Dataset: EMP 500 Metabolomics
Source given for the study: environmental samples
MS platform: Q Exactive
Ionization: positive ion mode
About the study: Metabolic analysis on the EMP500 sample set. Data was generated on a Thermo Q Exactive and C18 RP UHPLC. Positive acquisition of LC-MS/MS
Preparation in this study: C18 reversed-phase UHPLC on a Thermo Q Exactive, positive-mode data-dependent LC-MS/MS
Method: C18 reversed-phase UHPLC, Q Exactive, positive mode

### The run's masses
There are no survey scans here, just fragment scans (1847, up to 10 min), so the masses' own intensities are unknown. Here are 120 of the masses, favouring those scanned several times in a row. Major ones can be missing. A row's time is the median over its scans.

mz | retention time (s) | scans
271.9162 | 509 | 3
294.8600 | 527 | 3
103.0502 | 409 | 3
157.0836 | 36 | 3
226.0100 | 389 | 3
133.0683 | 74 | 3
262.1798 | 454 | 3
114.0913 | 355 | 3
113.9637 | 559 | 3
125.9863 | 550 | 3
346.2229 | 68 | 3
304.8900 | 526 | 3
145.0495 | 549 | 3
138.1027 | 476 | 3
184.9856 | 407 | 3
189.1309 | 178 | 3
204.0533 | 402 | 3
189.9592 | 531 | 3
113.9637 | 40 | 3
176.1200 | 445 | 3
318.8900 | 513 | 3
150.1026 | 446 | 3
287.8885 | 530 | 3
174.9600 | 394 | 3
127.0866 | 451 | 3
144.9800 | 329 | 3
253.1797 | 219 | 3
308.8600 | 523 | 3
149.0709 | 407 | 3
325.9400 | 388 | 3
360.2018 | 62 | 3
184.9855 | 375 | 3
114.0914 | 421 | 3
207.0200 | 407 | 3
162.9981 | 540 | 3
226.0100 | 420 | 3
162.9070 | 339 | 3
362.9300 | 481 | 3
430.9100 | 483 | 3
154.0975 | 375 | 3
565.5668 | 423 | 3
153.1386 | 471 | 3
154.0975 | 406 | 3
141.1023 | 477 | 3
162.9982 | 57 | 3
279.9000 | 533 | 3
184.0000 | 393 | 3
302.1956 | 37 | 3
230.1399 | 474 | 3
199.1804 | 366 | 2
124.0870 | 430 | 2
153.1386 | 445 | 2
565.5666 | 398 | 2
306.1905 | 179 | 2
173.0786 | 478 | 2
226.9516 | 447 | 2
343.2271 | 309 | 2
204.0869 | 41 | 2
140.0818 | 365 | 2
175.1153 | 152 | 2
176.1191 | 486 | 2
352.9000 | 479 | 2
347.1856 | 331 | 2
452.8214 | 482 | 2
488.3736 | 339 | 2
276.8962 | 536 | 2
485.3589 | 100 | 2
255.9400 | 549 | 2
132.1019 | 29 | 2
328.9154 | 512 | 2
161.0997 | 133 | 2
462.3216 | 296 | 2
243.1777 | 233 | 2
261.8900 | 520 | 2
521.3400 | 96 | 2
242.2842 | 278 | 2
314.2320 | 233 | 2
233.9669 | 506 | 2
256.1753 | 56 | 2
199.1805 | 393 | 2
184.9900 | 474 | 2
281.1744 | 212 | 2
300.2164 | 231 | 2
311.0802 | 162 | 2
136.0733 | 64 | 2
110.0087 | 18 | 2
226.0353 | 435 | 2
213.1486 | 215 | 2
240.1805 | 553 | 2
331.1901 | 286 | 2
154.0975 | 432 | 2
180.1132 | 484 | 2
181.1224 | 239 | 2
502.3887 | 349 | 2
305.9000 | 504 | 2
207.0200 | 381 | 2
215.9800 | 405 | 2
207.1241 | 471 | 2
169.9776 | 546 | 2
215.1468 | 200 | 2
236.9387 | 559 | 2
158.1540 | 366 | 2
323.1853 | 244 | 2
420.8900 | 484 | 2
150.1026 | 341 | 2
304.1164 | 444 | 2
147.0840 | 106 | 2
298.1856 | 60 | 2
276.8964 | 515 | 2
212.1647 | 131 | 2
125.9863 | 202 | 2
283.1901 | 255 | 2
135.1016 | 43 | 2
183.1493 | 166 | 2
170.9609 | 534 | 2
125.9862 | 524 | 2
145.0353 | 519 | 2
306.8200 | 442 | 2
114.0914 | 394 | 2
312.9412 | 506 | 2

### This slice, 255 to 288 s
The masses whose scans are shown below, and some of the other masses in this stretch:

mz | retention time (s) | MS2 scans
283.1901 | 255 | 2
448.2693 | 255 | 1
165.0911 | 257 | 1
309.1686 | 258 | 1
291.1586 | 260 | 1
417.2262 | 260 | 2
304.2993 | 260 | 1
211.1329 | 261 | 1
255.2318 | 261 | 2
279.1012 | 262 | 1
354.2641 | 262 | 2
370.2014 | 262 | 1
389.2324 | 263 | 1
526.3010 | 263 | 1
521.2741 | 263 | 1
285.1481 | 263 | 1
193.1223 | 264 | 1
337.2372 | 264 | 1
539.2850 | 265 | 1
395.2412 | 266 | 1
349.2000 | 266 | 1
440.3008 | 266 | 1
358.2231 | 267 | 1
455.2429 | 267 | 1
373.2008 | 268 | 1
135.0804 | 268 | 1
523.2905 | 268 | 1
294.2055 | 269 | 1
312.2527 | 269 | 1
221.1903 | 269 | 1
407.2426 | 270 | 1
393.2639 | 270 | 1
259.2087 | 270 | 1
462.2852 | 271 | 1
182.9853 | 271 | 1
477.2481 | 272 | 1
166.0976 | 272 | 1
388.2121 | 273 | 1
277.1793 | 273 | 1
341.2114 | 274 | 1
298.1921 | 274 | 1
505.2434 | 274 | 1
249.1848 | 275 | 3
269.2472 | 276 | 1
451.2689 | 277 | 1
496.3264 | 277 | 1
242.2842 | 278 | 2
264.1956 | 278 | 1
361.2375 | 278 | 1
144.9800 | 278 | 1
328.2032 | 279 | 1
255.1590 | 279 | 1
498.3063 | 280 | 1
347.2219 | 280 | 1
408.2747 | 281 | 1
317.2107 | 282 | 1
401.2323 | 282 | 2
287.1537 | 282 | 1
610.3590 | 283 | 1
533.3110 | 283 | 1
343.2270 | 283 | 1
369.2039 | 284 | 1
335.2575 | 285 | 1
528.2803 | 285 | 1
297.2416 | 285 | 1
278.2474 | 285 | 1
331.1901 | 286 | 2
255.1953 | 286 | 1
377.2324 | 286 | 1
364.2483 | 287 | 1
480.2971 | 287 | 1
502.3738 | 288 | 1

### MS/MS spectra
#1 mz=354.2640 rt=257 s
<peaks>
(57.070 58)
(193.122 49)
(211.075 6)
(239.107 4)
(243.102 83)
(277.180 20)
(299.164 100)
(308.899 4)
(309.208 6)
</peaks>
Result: Likely formula C20H32O4 ([M+NH4]+, ion C20H36NO4+). Much of the strong signal is not assigned to this ion.

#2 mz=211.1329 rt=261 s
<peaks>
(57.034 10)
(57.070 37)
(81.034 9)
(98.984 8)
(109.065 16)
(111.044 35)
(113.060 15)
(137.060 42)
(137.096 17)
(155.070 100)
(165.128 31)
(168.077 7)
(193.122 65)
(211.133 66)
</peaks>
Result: Composition C12H19O3+; not identified further. Confidence 1.00.
Annotated peaks: 57.034: C3H5O+; 57.070: C4H9+; 81.034: C5H5O+; 109.065: C7H9O+; 111.044: C6H7O2+; 113.060: C6H9O2+ (loss of C6H10O); 137.060: C8H9O2+ (loss of C4H10O); 137.096: C9H13O+ (loss of C3H6O2); 155.070: C8H11O3+ (loss of C4H8); 165.128: C11H17O+ (loss of CH2O2); 193.122: C12H17O2+ (loss of H2O); 211.133: C12H19O3+ (precursor)

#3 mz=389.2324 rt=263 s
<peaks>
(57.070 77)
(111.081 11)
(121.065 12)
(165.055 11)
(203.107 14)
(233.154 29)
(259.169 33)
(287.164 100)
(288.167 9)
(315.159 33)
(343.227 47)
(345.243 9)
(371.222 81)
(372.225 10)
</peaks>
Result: Composition C23H33O5+; not identified further. Confidence 0.99.
Annotated peaks: 57.070: C4H9+; 111.081: C7H11O+; 121.065: C8H9O+; 165.055: C9H9O3+; 203.107: C13H15O2+; 233.154: C15H21O2+; 259.169: C17H23O2+; 287.164: C18H23O3+; 315.159: C19H23O4+ (loss of C4H10O); 343.227: C22H31O3+ (loss of CH2O2); 345.243: C22H33O3+ (loss of CO2); 371.222: C23H31O4+ (loss of H2O)

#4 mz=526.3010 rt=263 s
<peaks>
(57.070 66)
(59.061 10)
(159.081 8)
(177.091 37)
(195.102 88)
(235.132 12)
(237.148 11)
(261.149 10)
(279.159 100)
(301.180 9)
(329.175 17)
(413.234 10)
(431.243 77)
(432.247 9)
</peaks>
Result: Likely formula C27H40O9 ([M+NH4]+, ion C27H44NO9+). Confidence 0.94.
Annotated peaks: 57.070: C4H9+; 159.081: C11H11O+; 177.091: C11H13O2+; 195.102: C11H15O3+; 235.132: C14H19O3+; 237.148: C14H21O3+; 261.149: C16H21O3+; 279.159: C16H23O4+; 301.180: C19H25O3+; 413.234: C25H33O5+; 431.243: C25H35O6+

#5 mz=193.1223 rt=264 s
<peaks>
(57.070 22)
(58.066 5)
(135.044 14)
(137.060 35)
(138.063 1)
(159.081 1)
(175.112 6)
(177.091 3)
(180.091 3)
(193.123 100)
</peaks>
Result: Composition C12H17O2+; not identified further. May be an in-source fragment. Confidence 1.00.
Annotated peaks: 57.070: C4H9+; 135.044: C8H7O2+ (loss of C4H10); 137.060: C8H9O2+ (loss of C4H8); 175.112: C12H15O+ (loss of H2O); 177.091: C11H13O2+ (loss of CH4); 193.123: C12H17O2+ (precursor)

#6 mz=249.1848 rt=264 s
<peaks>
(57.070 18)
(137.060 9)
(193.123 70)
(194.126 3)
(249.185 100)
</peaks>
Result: Likely 3',5'-Bis(tert-butyl)-4'-hydroxyacetophenone, CC(=O)c1cc(C(C)(C)C)c(O)c(C(C)(C)C)c1 (C16H24O2, [M+H]+). Confidence 0.76.
Annotated peaks: 57.070: C4H9+ (*C(C)(C)C); 137.060: C8H9O2+; 193.123: C12H17O2+ (*c1cc(C(C)=O)cc(C(C)(C)C)c1O); 249.185: C16H25O2+ (precursor)
Ranked candidates for C16H24O2 [M+H]+: 3',5'-Bis(tert-butyl)-4'-hydroxyacetophenone, CC(=O)c1cc(C(C)(C)C)c(O)c(C(C)(C)C)c1 76%; 1-(3,5-ditert-butyl-2-hydroxyphenyl)ethanone, CC(=O)c1cc(C(C)(C)C)cc(C(C)(C)C)c1O 3%; 7-tert-butyl-2,2,8-trimethyl-3,4-dihydrochromen-6-ol, Cc1c2c(cc(O)c1C(C)(C)C)CCC(C)(C)O2 3%; something else 18%

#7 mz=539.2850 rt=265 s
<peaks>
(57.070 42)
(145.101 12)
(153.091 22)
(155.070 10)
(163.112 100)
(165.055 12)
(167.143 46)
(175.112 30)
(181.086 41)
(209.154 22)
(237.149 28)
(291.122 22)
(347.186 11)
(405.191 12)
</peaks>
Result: Composition C28H43O10+; not identified further. This ion alone may not settle the call. Confidence 0.93.
Annotated peaks: 57.070: C4H9+; 145.101: C11H13+; 153.091: C9H13O2+; 155.070: C8H11O3+; 163.112: C11H15O+; 165.055: C9H9O3+; 167.143: C11H19O+; 175.112: C12H15O+; 181.086: C10H13O3+; 209.154: C13H21O2+; 237.149: C14H21O3+; 291.122: C16H19O5+; 347.186: C20H27O5+; 405.191: C22H29O7+

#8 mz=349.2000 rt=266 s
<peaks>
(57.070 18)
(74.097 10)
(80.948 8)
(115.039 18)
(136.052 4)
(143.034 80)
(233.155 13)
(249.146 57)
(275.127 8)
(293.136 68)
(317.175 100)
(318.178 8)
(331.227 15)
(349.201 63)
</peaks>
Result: Likely formula C20H28O5 ([M+H]+, ion C20H29O5+). This scan alone may not settle the call. Confidence 0.79.
Annotated peaks: 57.070: C4H9+; 115.039: C5H7O3+; 143.034: C6H7O4+; 233.155: C15H21O2+; 317.175: C19H25O4+ (loss of CH4O); 349.201: C20H29O5+ (precursor)
Ranked candidates for C20H28O5 [M+H]+: Gibberellin A14, C=C1CC23CC1CCC2C1(C)CCC(O)C(C)(C(=O)O)C1C3C(=O)O 18%; something else 82%

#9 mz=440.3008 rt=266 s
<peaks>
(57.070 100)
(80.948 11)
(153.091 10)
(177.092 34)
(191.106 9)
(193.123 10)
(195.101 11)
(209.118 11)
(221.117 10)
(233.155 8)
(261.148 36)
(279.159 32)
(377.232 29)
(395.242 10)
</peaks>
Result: Likely formula C24H38O6 ([M+NH4]+, ion C24H42NO6+). Confidence 0.89.
Annotated peaks: 57.070: C4H9+; 153.091: C9H13O2+; 177.092: C11H13O2+; 191.106: C12H15O2+; 193.123: C12H17O2+; 195.101: C11H15O3+; 209.118: C12H17O3+; 221.117: C13H17O3+; 233.155: C15H21O2+; 279.159: C16H23O4+; 377.232: C22H33O5+; 395.242: C22H35O6+ (loss of C2H7N)

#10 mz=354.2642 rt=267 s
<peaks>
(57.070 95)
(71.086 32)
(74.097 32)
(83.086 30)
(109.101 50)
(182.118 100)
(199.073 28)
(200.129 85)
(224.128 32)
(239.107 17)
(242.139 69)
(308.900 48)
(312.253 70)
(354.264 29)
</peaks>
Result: Likely formula C20H35NO4 ([M+H]+, ion C20H36NO4+). Confidence 0.84.
Annotated peaks: 57.070: C4H9+; 71.086: C5H11+; 74.097: C4H12N+; 83.086: C6H11+; 109.101: C8H13+; 182.118: C10H16NO2+; 200.129: C10H18NO3+; 224.128: C12H18NO3+; 242.139: C12H20NO4+; 312.253: C18H34NO3+ (loss of C2H2O); 354.264: C20H36NO4+ (precursor)

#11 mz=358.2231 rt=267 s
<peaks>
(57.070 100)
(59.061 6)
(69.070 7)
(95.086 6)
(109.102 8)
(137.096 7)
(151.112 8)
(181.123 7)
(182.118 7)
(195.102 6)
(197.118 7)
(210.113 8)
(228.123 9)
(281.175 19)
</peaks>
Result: Best ion formula, uncertain: C18H32NO6+. Confidence 0.50.
Annotated peaks: 57.070: C4H9+; 69.070: C5H9+; 95.086: C7H11+; 109.102: C8H13+; 137.096: C9H13O+; 151.112: C10H15O+; 181.123: C11H17O2+; 182.118: C10H16NO2+; 195.102: C11H15O3+; 197.118: C11H17O3+; 210.113: C11H16NO3+; 228.123: C11H18NO4+; 281.175: C16H25O4+ (loss of C2H7NO2)

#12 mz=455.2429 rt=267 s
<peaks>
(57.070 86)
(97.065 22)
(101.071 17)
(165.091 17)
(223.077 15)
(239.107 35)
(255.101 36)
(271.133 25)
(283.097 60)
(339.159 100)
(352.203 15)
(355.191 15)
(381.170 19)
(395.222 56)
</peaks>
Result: Best ion formula, uncertain: C27H35O6+. Confidence 0.89.
Annotated peaks: 57.070: C4H9+; 97.065: C6H9O+; 165.091: C10H13O2+; 223.077: C15H11O2+; 239.107: C16H15O2+; 255.101: C16H15O3+; 271.133: C17H19O3+; 283.097: C17H15O4+; 339.159: C21H23O4+; 352.203: C23H28O3+•; 355.191: C22H27O4+; 381.170: C23H25O5+ (loss of C4H10O); 395.222: C25H31O4+ (loss of C2H4O2)

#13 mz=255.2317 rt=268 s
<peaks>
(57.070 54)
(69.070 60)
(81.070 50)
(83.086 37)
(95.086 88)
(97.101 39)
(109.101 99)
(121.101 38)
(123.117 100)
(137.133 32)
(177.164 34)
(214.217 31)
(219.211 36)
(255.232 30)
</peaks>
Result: Composition C16H31O2+; not identified further. Confidence 1.00.
Annotated peaks: 57.070: C4H9+; 69.070: C5H9+; 81.070: C6H9+; 83.086: C6H11+; 95.086: C7H11+; 97.101: C7H13+; 109.101: C8H13+; 121.101: C9H13+; 123.117: C9H15+; 137.133: C10H17+; 177.164: C13H21+; 219.211: C16H27+ (loss of 2 H2O); 255.232: C16H31O2+ (precursor)

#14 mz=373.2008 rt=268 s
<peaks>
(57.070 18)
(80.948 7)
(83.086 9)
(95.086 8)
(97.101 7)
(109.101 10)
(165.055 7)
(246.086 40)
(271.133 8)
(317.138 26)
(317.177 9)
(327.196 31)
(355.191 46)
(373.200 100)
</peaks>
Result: Composition C22H29O5+; not identified further. Confidence 1.00.
Annotated peaks: 57.070: C4H9+; 83.086: C6H11+; 95.086: C7H11+; 97.101: C7H13+; 109.101: C8H13+; 165.055: C9H9O3+; 271.133: C17H19O3+; 317.138: C18H21O5+ (loss of C4H8); 327.196: C21H27O3+ (loss of CH2O2); 355.191: C22H27O4+ (loss of H2O); 373.200: C22H29O5+ (precursor)
Ranked candidates for C22H28O5 [M+H]+: Dihydrocostatolide, CCCc1cc(=O)oc2c3c(c4c(c12)OC(C)(C)CC4)OC(C)C(C)C3O 13%; something else 87%

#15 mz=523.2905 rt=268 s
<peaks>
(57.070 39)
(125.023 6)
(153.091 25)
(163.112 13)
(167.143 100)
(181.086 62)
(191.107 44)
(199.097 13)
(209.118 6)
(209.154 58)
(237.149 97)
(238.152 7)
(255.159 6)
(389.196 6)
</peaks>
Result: Tentative formulas, best first: C28H43O9+ 0.81. Assuming C28H43O9+: peaks explained: 389.196 C22H29O6+, 255.159 C14H23O4+, 237.149 C14H21O3+, 209.154 C13H21O2+, 209.118 C12H17O3+, 199.097 C10H15O4+, 191.107 C12H15O2+, 181.086 C10H13O3+, 167.143 C11H19O+, 163.112 C11H15O+, 153.091 C9H13O2+, 125.023 C6H5O3+, 57.070 C4H9+. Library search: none.

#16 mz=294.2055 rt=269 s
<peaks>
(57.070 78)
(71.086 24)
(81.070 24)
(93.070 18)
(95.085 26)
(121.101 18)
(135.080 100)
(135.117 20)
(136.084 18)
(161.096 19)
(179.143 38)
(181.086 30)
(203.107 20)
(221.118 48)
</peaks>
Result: Best ion formula, uncertain: C17H28NO3+. Confidence 0.79.
Annotated peaks: 57.070: C4H9+; 71.086: C5H11+; 81.070: C6H9+; 93.070: C7H9+; 95.085: C7H11+; 121.101: C9H13+; 135.080: C9H11O+; 135.117: C10H15+; 161.096: C11H13O+; 179.143: C12H19O+; 181.086: C10H13O3+; 221.118: C13H17O3+ (loss of C4H11N)

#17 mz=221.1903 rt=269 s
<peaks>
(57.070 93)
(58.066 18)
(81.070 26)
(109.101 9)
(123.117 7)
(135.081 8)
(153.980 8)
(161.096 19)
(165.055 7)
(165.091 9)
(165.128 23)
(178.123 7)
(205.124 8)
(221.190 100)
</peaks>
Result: Composition C15H25O+; not identified further. Confidence 1.00.
Annotated peaks: 57.070: C4H9+; 81.070: C6H9+; 109.101: C8H13+; 123.117: C9H15+ (loss of C6H10O); 135.081: C9H11O+ (loss of C6H14); 165.128: C11H17O+ (loss of C4H8); 221.190: C15H25O+ (precursor)

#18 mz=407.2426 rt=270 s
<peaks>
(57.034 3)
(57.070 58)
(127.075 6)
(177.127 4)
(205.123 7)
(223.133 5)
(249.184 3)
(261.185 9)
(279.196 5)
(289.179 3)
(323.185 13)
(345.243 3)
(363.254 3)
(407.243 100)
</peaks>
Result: Likely formula C23H34O6 ([M+H]+, ion C23H35O6+). Confidence 0.88.
Annotated peaks: 57.034: C3H5O+; 57.070: C4H9+; 127.075: C7H11O2+; 177.127: C12H17O+; 205.123: C13H17O2+; 223.133: C13H19O3+; 249.184: C16H25O2+; 261.185: C17H25O2+; 279.196: C17H27O3+; 289.179: C18H25O3+; 323.185: C18H27O5+ (loss of C5H8O); 345.243: C22H33O3+ (loss of CH2O3); 363.254: C22H35O4+ (loss of CO2); 407.243: C23H35O6+ (precursor)

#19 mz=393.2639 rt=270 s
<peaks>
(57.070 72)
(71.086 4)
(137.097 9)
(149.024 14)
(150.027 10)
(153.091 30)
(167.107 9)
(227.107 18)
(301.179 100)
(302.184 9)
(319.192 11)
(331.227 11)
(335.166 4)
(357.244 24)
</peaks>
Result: Best ion formula, uncertain: C23H37O5+. Confidence 0.67.
Annotated peaks: 57.070: C4H9+; 71.086: C5H11+; 137.097: C9H13O+; 149.024: C8H5O3+; 153.091: C9H13O2+; 167.107: C10H15O2+; 319.192: C19H27O4+ (loss of C4H10O); 331.227: C21H31O3+ (loss of C2H6O2); 357.244: C23H33O3+ (loss of 2 H2O)

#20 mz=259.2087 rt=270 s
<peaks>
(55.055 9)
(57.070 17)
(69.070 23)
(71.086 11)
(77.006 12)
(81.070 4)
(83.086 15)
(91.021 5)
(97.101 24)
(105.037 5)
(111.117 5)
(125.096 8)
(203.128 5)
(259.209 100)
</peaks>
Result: Tentative formulas, best first: C15H31OS+ 0.71. If right, neutral C15H30OS, [M+H]+. Assuming C15H31OS+: fragment formulas: 125.096 C8H13O+, 111.117 C8H15+, 105.037 C4H9OS+, 97.101 C7H13+, 91.021 C3H7OS+, 83.086 C6H11+, 81.070 C6H9+, 77.006 C2H5OS+, 71.086 C5H11+, 69.070 C5H9+, 57.070 C4H9+, 55.055 C4H7+. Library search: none.

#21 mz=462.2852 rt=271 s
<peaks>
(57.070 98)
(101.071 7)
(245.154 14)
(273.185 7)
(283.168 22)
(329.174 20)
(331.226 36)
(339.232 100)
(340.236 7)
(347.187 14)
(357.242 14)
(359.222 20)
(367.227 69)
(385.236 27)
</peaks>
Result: Likely formula C26H36O6 ([M+NH4]+, ion C26H40NO6+). Confidence 0.75.
Annotated peaks: 57.070: C4H9+; 245.154: C16H21O2+; 273.185: C18H25O2+; 283.168: C19H23O2+; 329.174: C20H25O4+; 331.226: C21H31O3+; 339.232: C23H31O2+; 347.187: C20H27O5+; 357.242: C23H33O3+; 359.222: C22H31O4+; 367.227: C24H31O3+; 385.236: C24H33O4+ (loss of C2H7NO2)
Ranked candidates for C26H36O6 [M+NH4]+: Bufotalin, CC(=O)OC1CC2(O)C3CCC4CC(O)CCC4(C)C3CCC2(C)C1c1ccc(=O)oc1 23%; something else 77%

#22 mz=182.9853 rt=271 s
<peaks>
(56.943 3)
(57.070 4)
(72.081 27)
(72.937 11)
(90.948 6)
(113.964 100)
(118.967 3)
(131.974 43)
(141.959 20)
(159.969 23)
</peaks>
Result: Likely iron adduct ion: FeC5H7N2O2+. Confidence 0.82.

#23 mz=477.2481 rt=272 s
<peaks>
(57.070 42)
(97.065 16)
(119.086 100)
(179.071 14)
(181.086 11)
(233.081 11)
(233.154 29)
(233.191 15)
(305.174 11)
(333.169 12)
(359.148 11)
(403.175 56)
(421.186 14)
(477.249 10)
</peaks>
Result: Likely formula C26H36O8 ([M+H]+, ion C26H37O8+). Confidence 0.82.
Annotated peaks: 57.070: C4H9+; 97.065: C6H9O+; 119.086: C9H11+; 179.071: C10H11O3+; 181.086: C10H13O3+; 233.081: C13H13O4+; 233.154: C15H21O2+; 233.191: C16H25O+; 305.174: C18H25O4+; 333.169: C19H25O5+; 359.148: C20H23O6+; 403.175: C22H27O7+ (loss of C4H10O); 421.186: C22H29O8+ (loss of C4H8); 477.249: C26H37O8+ (precursor)

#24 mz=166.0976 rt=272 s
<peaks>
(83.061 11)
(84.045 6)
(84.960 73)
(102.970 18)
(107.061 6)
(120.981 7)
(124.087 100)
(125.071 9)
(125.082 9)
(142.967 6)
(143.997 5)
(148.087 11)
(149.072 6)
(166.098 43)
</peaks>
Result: Best ion formula, uncertain: C8H12N3O+. Confidence 0.68.
Annotated peaks: 83.061: C4H7N2+ (loss of C4H5NO); 84.045: C4H6NO+ (loss of C4H6N2); 107.061: C6H7N2+ (loss of C2H5NO); 124.087: C6H10N3+ (loss of C2H2O); 125.071: C6H9N2O+ (loss of C2H3N); 148.087: C8H10N3+ (loss of H2O); 149.072: C8H9N2O+ (loss of NH3); 166.098: C8H12N3O+ (precursor)
Ranked candidates for C8H11N3O [M+H]+: N-(4,6-dimethylpyrimidin-2-yl)acetamide, CC(=O)Nc1nc(C)cc(C)n1 4%; 1-(4,6-dimethyl-1,3,5-triazin-2-yl)propan-2-one, CC(=O)Cc1nc(C)nc(C)n1 3%; N-(2,6-dimethylpyrimidin-4-yl)acetamide, CC(=O)Nc1cc(C)nc(C)n1 (in silico) 3%; something else 90%

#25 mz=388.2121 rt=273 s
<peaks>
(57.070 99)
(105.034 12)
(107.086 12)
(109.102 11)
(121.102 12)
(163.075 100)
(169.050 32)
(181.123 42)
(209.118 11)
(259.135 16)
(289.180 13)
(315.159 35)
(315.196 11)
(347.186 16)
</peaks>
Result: Best ion formula, uncertain: C22H30NO5+. Confidence 0.82.
Annotated peaks: 57.070: C4H9+; 105.034: C7H5O+; 107.086: C8H11+; 109.102: C8H13+; 121.102: C9H13+; 163.075: C10H11O2+; 169.050: C8H9O4+; 181.123: C11H17O2+; 209.118: C12H17O3+; 259.135: C19H17N+•; 289.180: C18H25O3+ (loss of C4H5NO2); 315.159: C19H23O4+ (loss of C3H7NO); 315.196: C20H27O3+ (loss of C2H3NO2); 347.186: C20H27O5+ (loss of C2H3N)

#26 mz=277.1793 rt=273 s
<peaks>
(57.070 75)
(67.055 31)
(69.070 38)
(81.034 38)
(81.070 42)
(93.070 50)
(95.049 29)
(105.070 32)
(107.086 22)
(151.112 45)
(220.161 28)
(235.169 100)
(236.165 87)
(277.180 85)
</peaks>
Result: Best ion formula, uncertain: C17H25O3+. Confidence 0.84.
Annotated peaks: 57.070: C4H9+; 67.055: C5H7+; 69.070: C5H9+; 81.034: C5H5O+; 81.070: C6H9+; 93.070: C7H9+; 95.049: C6H7O+; 105.070: C8H9+; 107.086: C8H11+; 151.112: C10H15O+; 235.169: C15H23O2+ (loss of C2H2O); 277.180: C17H25O3+ (precursor)

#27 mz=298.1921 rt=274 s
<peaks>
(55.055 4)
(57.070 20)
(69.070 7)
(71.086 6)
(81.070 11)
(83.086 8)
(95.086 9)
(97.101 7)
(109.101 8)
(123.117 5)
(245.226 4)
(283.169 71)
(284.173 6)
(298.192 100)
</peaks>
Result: Fragments with one fitting formula: 123.117 C9H15+, 109.101 C8H13+, 97.101 C7H13+, 95.086 C7H11+, 83.086 C6H11+, 81.070 C6H9+, 71.086 C5H11+, 69.070 C5H9+, 57.070 C4H9+, 55.055 C4H7+. Tentative formulas, best first: C18H24N3O+ 0.34. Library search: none.

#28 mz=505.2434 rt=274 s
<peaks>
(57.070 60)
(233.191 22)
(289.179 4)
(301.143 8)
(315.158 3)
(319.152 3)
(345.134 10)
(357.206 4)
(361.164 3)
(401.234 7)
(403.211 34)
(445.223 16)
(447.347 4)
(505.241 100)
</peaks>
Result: Best ion formula, uncertain: C27H37O9+. Confidence 0.83.
Annotated peaks: 57.070: C4H9+; 233.191: C16H25O+; 289.179: C18H25O3+; 301.143: C18H21O4+; 315.158: C19H23O4+; 345.134: C19H21O6+; 357.206: C22H29O4+; 361.164: C20H25O6+; 401.234: C24H33O5+; 403.211: C23H31O6+; 445.223: C25H33O7+ (loss of C2H4O2); 505.241: C27H37O9+ (precursor)

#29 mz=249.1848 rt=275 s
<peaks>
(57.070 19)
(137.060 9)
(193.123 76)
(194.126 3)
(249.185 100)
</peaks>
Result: Likely 3',5'-Bis(tert-butyl)-4'-hydroxyacetophenone, CC(=O)c1cc(C(C)(C)C)c(O)c(C(C)(C)C)c1 (C16H24O2, [M+H]+). Confidence 0.76.
Annotated peaks: 57.070: C4H9+ (*C(C)(C)C); 137.060: C8H9O2+; 193.123: C12H17O2+ (*c1cc(C(C)=O)cc(C(C)(C)C)c1O); 249.185: C16H25O2+ (precursor)
Ranked candidates for C16H24O2 [M+H]+: 3',5'-Bis(tert-butyl)-4'-hydroxyacetophenone, CC(=O)c1cc(C(C)(C)C)c(O)c(C(C)(C)C)c1 76%; 1-(3,5-ditert-butyl-2-hydroxyphenyl)ethanone, CC(=O)c1cc(C(C)(C)C)cc(C(C)(C)C)c1O 3%; 7-tert-butyl-2,2,8-trimethyl-3,4-dihydrochromen-6-ol, Cc1c2c(cc(O)c1C(C)(C)C)CCC(C)(C)O2 3%; something else 18%

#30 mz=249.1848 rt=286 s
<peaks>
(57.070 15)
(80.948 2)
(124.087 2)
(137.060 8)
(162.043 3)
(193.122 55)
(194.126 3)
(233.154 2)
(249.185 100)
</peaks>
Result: Composition C16H25O2+; not identified further. Confidence 0.99.
Annotated peaks: 57.070: C4H9+; 137.060: C8H9O2+; 193.122: C12H17O2+ (loss of C4H8); 249.185: C16H25O2+ (precursor)

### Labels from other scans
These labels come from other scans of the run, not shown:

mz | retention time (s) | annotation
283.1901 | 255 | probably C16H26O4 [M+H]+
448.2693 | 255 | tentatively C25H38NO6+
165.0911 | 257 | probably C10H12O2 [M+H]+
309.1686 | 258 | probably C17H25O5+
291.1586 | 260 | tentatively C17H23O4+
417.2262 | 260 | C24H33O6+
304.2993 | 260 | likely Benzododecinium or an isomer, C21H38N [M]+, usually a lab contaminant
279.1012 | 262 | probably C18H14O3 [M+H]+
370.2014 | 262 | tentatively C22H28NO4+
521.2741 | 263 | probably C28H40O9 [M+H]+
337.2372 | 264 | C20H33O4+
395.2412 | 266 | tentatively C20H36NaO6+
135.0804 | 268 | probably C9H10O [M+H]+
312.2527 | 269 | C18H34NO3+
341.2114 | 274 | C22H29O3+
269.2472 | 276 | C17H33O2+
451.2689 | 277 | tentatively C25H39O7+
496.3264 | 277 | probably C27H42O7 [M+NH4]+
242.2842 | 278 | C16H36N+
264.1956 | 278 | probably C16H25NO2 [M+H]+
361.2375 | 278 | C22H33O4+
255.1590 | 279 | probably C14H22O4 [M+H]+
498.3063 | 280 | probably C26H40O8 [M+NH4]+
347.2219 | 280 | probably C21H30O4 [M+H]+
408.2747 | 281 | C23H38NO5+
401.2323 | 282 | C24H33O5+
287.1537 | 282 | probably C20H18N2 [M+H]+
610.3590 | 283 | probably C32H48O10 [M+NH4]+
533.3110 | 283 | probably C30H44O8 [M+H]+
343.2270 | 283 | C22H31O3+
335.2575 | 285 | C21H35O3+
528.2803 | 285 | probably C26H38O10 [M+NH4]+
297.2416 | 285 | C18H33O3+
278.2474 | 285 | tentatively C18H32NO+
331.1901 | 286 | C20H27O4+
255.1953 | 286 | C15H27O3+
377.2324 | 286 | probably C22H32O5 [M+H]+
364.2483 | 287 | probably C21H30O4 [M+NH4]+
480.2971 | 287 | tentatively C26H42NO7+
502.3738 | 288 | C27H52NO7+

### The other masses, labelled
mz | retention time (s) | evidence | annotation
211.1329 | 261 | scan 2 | C12H19O3+
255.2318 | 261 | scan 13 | C16H31O2+
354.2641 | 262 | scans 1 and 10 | probably C20H32O4 [M+NH4]+ (the spectrum may be mixed)
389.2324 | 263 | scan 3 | C23H33O5+
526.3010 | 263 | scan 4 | probably C27H40O9 [M+NH4]+
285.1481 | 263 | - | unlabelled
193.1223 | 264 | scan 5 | C12H17O2+
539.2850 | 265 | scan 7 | probably C28H43O10+
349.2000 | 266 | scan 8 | probably C20H28O5 [M+H]+
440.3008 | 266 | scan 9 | probably C24H38O6 [M+NH4]+
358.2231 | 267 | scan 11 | tentatively C18H32NO6+
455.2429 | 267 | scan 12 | tentatively C27H35O6+
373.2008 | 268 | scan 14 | C22H29O5+
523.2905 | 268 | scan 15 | unlabelled
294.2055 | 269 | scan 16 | tentatively C17H28NO3+
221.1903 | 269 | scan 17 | C15H25O+
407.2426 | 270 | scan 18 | probably C23H34O6 [M+H]+
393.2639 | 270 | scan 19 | tentatively C23H37O5+
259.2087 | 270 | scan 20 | unlabelled
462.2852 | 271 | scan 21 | probably C26H36O6 [M+NH4]+
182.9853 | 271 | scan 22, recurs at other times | probably an iron adduct ion (perhaps background, or a peak's tail)
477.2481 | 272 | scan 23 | probably C26H36O8 [M+H]+
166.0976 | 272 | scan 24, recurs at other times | tentatively C8H12N3O+ (perhaps background, or a peak's tail)
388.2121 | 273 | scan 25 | tentatively C22H30NO5+
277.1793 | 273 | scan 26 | tentatively C17H25O3+
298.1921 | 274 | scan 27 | unlabelled
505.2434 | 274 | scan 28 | tentatively C27H37O9+
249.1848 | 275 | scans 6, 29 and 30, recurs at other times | likely 3',5'-Bis(tert-butyl)-4'-hydroxyacetophenone, C16H24O2 [M+H]+, usually a lab contaminant (perhaps background, or a peak's tail)
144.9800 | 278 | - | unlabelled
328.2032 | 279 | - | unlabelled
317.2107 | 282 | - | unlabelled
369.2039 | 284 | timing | probably [M+Na]+ of the molecule that gives 347.2219 (C21H30O4)

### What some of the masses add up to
- At 280 s, 2 masses probably come from one molecule, C21H30O4: 347.2219 [M+H]+ and 369.2039 [M+Na]+.